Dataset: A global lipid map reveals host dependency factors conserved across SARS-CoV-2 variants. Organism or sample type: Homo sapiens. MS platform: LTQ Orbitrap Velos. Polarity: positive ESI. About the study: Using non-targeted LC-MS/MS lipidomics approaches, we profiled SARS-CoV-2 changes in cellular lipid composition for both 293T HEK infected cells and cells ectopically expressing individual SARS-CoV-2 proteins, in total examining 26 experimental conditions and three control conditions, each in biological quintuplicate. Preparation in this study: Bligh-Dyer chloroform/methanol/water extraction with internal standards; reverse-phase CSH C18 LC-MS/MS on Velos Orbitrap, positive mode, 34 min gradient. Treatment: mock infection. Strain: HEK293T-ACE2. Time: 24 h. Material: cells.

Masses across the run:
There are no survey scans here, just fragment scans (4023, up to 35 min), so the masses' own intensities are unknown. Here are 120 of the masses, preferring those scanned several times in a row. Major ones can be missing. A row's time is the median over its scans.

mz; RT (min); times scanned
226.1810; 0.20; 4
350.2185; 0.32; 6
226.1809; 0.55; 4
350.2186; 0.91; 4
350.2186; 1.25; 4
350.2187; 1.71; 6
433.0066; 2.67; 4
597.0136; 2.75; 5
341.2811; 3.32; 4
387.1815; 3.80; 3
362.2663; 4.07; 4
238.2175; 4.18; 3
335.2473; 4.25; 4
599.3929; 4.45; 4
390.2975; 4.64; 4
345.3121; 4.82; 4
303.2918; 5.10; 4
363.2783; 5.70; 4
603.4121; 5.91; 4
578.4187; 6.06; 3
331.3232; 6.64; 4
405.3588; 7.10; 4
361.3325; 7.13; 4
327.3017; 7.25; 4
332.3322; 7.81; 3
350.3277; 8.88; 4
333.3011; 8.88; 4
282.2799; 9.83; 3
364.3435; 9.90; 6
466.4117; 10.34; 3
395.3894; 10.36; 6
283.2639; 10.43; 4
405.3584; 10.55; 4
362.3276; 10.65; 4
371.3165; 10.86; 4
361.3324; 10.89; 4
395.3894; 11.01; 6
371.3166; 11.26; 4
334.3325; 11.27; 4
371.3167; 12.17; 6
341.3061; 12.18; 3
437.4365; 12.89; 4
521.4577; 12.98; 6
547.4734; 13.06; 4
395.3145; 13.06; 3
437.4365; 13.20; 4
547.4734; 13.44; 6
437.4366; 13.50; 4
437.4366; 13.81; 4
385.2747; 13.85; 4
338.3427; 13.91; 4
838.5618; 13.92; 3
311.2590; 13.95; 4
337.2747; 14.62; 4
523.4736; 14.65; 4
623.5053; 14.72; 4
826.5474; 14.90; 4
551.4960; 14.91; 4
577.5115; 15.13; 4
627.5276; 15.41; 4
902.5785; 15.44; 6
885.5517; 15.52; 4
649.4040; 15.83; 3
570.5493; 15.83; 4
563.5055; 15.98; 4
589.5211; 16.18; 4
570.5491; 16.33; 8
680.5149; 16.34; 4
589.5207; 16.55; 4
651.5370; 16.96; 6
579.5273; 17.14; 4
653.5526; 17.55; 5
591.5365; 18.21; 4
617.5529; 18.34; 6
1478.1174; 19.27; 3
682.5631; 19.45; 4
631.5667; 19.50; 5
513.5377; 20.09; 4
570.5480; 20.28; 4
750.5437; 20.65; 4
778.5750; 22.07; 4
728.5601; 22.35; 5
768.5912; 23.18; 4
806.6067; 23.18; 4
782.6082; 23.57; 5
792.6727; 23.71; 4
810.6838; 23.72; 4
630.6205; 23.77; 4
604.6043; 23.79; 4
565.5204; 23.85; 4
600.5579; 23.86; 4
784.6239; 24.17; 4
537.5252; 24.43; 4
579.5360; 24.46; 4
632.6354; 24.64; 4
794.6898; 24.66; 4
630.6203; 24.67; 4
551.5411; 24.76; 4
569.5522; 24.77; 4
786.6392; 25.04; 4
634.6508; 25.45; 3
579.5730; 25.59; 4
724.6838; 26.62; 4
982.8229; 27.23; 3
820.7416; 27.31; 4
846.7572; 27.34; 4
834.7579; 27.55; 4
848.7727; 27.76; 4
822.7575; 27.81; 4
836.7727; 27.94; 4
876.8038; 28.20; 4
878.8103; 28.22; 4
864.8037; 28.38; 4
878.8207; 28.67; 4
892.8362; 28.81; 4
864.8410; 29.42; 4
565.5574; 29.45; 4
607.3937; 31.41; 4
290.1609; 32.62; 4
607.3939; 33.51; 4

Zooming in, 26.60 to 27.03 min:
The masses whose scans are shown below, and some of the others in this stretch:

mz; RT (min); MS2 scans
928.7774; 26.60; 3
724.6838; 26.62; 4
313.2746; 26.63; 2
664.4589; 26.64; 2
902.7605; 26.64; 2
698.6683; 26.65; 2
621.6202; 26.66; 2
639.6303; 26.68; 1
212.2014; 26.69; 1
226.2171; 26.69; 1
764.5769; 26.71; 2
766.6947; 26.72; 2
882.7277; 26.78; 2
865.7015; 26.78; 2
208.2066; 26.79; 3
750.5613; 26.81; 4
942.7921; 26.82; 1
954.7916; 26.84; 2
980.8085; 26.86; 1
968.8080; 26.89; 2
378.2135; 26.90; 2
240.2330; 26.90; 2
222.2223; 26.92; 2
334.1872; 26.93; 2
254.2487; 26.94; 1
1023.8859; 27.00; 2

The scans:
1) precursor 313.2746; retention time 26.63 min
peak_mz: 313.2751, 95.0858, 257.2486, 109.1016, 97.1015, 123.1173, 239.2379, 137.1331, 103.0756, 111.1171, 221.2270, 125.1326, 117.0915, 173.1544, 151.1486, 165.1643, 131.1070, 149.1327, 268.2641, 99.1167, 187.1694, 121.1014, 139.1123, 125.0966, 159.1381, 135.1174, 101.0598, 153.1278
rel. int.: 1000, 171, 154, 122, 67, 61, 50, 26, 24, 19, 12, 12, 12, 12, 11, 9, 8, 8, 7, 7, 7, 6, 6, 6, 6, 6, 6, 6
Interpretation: Likely the lipid MG 16:0 (C19H38O4, [M+H-H2O]+).
Annotated peaks: 95.0858 C7H11+ | 97.1015 C7H13+ | 99.1167 C7H15+ | 103.0756 C5H11O2+ | 109.1016 C8H13+ | 111.1171 C8H15+ | 117.0915 C6H13O2+ (loss of C13H24O) | 123.1173 C9H15+ (loss of C10H22O3) | 125.1326 C9H17+ (loss of C10H20O3) | 131.1070 C7H15O2+ (loss of C12H22O) | 137.1331 C10H17+ (loss of C9H20O3) | 149.1327 C11H17+ | 151.1486 C11H19+ (loss of C8H18O3) | 165.1643 C12H21+ (loss of C7H16O3) | 173.1544 C10H21O2+ (loss of C9H16O) | 221.2270 C16H29+ (loss of C3H8O3) | 239.2379 C16H31O+ (loss of C3H6O2) | 257.2486 C16H33O2+ (loss of C3H4O) | 313.2751 precursor

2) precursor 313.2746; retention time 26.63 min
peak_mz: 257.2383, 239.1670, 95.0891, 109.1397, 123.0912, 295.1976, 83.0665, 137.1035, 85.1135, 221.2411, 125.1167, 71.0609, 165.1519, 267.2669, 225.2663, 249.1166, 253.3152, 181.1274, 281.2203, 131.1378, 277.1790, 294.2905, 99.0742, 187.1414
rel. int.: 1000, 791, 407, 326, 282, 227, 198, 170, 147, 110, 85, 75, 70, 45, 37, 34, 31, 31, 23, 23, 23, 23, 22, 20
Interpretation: Ion formula probably C19H37O3+. Some main peaks are unassigned, so the spectrum may be mixed.

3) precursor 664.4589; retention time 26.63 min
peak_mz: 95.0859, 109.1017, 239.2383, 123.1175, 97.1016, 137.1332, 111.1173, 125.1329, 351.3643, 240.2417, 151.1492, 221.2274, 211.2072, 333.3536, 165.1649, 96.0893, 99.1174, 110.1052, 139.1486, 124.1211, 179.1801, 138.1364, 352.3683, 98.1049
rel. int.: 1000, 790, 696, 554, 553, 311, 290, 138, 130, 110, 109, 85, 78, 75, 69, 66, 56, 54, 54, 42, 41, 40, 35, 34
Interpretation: Low-mass fragments fit 165.1649 C12H21+, 151.1492 C11H19+, 139.1486 C10H19+, 137.1332 C10H17+, 125.1329 C9H17+, 123.1175 C9H15+, 111.1173 C8H15+, 109.1017 C8H13+, 99.1174 C7H15+, 97.1016 C7H13+, 95.0859 C7H11+. Tentative formulas, best first: C34H67NO9P+, score 0.14; C41H62NO6+, score 0.09. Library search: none.

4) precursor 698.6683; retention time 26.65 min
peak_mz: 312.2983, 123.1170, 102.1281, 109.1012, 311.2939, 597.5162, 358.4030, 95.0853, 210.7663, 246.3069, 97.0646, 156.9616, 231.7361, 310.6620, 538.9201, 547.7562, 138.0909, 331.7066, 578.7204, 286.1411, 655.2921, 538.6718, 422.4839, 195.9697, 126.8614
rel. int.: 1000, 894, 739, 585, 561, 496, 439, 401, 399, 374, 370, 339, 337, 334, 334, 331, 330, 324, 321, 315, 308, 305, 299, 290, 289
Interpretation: Ion formula probably C43H88NO5+.

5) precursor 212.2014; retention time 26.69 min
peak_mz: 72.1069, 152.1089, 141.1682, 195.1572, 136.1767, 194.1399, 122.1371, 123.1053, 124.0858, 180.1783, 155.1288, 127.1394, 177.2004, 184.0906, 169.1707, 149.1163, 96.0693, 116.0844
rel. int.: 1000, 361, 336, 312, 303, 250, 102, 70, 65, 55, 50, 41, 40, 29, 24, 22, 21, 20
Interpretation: Ion formula probably C13H26NO+. Some main peaks are unassigned, so the spectrum may be mixed.

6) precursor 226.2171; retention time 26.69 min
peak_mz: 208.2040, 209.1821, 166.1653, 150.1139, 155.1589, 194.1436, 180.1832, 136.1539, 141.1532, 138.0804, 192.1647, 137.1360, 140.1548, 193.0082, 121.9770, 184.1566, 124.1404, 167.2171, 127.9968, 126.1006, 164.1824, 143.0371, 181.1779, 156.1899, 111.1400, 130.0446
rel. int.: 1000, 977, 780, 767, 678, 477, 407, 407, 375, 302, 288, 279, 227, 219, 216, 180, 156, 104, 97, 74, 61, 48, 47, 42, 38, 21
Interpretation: Ion formula probably C14H28NO+. Some main peaks are unassigned, so the spectrum may be mixed.

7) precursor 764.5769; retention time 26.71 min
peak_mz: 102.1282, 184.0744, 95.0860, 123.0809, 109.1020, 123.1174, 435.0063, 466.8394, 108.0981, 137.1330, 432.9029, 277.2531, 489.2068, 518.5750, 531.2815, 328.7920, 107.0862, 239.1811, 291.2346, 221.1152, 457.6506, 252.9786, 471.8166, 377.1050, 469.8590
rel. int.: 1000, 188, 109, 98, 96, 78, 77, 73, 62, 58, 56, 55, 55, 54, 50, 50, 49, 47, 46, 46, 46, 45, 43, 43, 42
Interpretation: Low-mass fragments fit 137.1330 C10H17+, 123.1174 C9H15+, 109.1020 C8H13+, 102.1282 C6H16N+, 95.0860 C7H11+. Formula: undetermined. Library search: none.

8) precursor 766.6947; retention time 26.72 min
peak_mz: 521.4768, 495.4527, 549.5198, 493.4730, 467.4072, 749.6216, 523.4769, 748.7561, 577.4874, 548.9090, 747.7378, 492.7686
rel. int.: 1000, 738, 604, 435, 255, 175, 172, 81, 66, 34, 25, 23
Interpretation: Ion formula probably C47H92NO6+. This scan alone may not settle the call.

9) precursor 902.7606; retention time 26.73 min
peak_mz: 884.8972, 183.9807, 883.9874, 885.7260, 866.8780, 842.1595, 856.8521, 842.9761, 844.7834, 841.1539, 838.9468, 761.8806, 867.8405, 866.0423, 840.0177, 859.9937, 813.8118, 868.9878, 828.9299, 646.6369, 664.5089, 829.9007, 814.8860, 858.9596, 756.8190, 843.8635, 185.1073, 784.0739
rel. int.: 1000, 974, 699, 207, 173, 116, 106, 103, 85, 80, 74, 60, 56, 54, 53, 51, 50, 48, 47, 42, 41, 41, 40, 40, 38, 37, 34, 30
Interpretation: Ion formula probably C52H105NO8P+. This scan alone may not settle the call.

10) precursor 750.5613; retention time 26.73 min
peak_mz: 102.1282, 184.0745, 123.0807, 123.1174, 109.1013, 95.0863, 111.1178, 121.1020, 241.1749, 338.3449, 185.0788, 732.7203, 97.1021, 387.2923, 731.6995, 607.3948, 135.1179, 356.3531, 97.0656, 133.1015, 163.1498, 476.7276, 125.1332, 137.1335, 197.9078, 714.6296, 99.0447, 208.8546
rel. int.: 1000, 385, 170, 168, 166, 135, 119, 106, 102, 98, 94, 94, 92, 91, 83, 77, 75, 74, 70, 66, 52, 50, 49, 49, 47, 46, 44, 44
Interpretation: Low-mass fragments fit 163.1498 C12H19+, 135.1179 C10H15+, 133.1015 C10H13+, 123.1174 C9H15+, 121.1020 C9H13+, 111.1178 C8H15+, 109.1013 C8H13+, 102.1282 C6H16N+, 97.1021 C7H13+, 97.0656 C6H9O+, 95.0863 C7H11+. Formula: undetermined. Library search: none.

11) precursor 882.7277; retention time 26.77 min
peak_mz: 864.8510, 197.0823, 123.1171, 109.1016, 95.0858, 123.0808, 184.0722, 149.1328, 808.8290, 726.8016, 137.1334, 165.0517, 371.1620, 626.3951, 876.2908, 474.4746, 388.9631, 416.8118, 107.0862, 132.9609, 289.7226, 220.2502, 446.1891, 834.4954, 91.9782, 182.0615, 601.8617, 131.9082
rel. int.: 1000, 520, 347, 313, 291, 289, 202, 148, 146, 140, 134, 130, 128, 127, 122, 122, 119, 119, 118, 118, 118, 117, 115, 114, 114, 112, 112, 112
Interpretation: Low-mass fragments fit 149.1328 C11H17+, 137.1334 C10H17+, 123.1171 C9H15+, 109.1016 C8H13+, 107.0862 C8H11+, 95.0858 C7H11+. Formula: undetermined. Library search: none.

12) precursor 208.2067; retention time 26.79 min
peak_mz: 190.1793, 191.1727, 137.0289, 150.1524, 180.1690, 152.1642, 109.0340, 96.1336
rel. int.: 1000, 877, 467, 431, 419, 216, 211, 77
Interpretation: Ion formula probably C14H26N+. Some main peaks are unassigned, so the spectrum may be mixed.

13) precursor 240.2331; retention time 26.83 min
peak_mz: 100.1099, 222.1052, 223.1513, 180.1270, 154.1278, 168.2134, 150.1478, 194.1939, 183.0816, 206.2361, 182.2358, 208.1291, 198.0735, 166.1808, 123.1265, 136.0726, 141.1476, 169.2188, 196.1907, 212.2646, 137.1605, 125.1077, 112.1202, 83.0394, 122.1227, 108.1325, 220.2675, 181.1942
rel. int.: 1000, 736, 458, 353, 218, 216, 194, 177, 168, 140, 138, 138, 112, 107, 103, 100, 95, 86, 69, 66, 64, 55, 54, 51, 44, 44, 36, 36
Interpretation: Ion formula probably C15H30NO+. Some main peaks are unassigned, so the spectrum may be mixed.

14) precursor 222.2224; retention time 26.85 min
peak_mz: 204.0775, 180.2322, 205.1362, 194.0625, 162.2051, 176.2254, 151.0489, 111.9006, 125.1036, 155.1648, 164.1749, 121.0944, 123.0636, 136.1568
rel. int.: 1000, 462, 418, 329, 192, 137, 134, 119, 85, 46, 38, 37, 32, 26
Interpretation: Ion formula probably C15H28N+. This scan alone may not settle the call. Some main peaks are unassigned, so the spectrum may be mixed.

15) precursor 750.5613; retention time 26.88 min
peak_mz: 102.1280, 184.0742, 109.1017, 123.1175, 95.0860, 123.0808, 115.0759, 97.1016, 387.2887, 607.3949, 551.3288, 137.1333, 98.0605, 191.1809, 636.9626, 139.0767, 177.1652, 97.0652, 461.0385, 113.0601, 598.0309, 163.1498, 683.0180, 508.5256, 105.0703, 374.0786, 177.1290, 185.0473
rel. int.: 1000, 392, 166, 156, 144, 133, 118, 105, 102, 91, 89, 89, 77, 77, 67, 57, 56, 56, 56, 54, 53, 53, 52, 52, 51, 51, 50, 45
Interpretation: Low-mass fragments fit 139.0767 C8H11O2+, 137.1333 C10H17+, 123.1175 C9H15+, 109.1017 C8H13+, 105.0703 C8H9+, 102.1280 C6H16N+, 97.1016 C7H13+, 95.0860 C7H11+. Formula: undetermined. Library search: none.

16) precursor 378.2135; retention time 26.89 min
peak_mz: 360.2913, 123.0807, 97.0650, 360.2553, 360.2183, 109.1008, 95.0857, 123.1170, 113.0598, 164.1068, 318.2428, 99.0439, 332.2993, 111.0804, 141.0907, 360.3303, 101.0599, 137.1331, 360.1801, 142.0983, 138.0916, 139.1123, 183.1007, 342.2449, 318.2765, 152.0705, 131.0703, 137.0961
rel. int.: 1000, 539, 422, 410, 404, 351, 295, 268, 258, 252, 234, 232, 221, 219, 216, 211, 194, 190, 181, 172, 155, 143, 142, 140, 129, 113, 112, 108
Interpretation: Low-mass fragments fit 137.1331 C10H17+, 123.1170 C9H15+, 109.1008 C8H13+, 95.0857 C7H11+. Formula: undetermined. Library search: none.

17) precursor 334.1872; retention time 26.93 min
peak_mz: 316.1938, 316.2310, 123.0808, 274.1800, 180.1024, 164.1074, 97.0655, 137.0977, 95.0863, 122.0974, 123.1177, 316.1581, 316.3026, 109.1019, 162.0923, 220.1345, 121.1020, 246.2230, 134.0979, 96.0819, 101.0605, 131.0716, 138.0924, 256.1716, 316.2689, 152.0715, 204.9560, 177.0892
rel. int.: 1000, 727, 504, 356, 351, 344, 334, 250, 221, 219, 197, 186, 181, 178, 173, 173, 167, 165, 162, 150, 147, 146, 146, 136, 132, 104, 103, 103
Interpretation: Low-mass fragments fit 138.0924 C8H12NO+, 134.0979 C9H12N+, 131.0716 C6H11O3+, 123.1177 C9H15+, 122.0974 C8H12N+, 121.1020 C9H13+, 109.1019 C8H13+, 101.0605 C5H9O2+, 97.0655 C6H9O+, 96.0819 C6H10N+, 95.0863 C7H11+. Formula: undetermined. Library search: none.

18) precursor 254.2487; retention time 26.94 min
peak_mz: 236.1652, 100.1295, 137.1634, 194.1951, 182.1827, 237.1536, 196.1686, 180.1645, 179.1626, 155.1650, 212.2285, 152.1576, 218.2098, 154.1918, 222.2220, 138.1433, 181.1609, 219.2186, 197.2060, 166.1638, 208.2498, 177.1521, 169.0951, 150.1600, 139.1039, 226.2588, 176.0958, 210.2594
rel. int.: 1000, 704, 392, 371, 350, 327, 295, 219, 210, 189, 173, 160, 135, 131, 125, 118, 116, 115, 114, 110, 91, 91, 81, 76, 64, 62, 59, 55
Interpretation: Ion formula probably C16H32NO+. Some main peaks are unassigned, so the spectrum may be mixed.

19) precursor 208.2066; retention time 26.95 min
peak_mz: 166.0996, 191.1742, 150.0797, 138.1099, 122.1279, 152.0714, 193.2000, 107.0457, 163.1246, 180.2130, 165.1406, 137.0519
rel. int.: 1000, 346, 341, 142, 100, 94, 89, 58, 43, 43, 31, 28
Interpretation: Ion formula probably C14H26N+. This scan alone may not settle the call. Some main peaks are unassigned, so the spectrum may be mixed.

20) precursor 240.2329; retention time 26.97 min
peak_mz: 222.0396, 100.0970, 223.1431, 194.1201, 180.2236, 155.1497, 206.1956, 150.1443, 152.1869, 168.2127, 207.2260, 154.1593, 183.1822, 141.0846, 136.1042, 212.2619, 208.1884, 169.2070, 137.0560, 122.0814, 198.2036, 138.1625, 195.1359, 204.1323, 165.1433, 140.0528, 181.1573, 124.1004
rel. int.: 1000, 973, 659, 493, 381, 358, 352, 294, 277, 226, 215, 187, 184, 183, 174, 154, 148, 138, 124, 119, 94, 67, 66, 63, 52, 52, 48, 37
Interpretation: Ion formula probably C15H30NO+. Some main peaks are unassigned, so the spectrum may be mixed.

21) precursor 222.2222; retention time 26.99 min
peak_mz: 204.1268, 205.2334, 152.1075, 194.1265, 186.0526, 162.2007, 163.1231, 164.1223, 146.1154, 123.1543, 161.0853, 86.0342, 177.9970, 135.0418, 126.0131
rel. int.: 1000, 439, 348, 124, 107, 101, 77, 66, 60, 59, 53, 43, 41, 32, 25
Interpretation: Ion formula probably C15H28N+. This scan alone may not settle the call. Some main peaks are unassigned, so the spectrum may be mixed.

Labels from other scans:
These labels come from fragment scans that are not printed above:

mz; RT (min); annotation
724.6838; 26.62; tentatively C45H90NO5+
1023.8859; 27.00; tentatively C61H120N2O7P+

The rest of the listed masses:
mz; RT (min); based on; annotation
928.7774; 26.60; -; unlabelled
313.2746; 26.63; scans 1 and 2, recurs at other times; likely MG 16:0, C19H38O4 [M+H-H2O]+ (perhaps background, or a peak's tail)
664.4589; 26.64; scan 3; unlabelled
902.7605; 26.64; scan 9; tentatively C52H105NO8P+
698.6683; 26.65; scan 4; tentatively C43H88NO5+
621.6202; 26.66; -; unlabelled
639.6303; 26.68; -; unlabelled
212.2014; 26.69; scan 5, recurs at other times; tentatively C13H26NO+ (the spectrum may be mixed) (perhaps background, or a peak's tail)
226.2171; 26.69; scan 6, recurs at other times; tentatively C14H28NO+ (the spectrum may be mixed) (perhaps background, or a peak's tail)
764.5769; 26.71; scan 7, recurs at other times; unlabelled (perhaps background, or a peak's tail)
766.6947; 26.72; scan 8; tentatively C47H92NO6+
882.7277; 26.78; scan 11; unlabelled
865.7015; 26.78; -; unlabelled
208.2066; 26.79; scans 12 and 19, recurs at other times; tentatively C14H26N+ (the spectrum may be mixed) (perhaps background, or a peak's tail)
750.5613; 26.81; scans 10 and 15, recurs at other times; unlabelled (perhaps background, or a peak's tail)
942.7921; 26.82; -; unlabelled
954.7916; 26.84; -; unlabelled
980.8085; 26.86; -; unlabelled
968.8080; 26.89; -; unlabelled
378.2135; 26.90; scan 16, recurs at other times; unlabelled (perhaps background, or a peak's tail)
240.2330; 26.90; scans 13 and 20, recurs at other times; tentatively C15H30NO+ (the spectrum may be mixed) (perhaps background, or a peak's tail)
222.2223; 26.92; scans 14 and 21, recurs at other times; tentatively C15H28N+ (the spectrum may be mixed) (perhaps background, or a peak's tail)
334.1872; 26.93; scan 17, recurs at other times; unlabelled (perhaps background, or a peak's tail)
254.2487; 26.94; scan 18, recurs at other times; tentatively C16H32NO+ (the spectrum may be mixed) (perhaps background, or a peak's tail)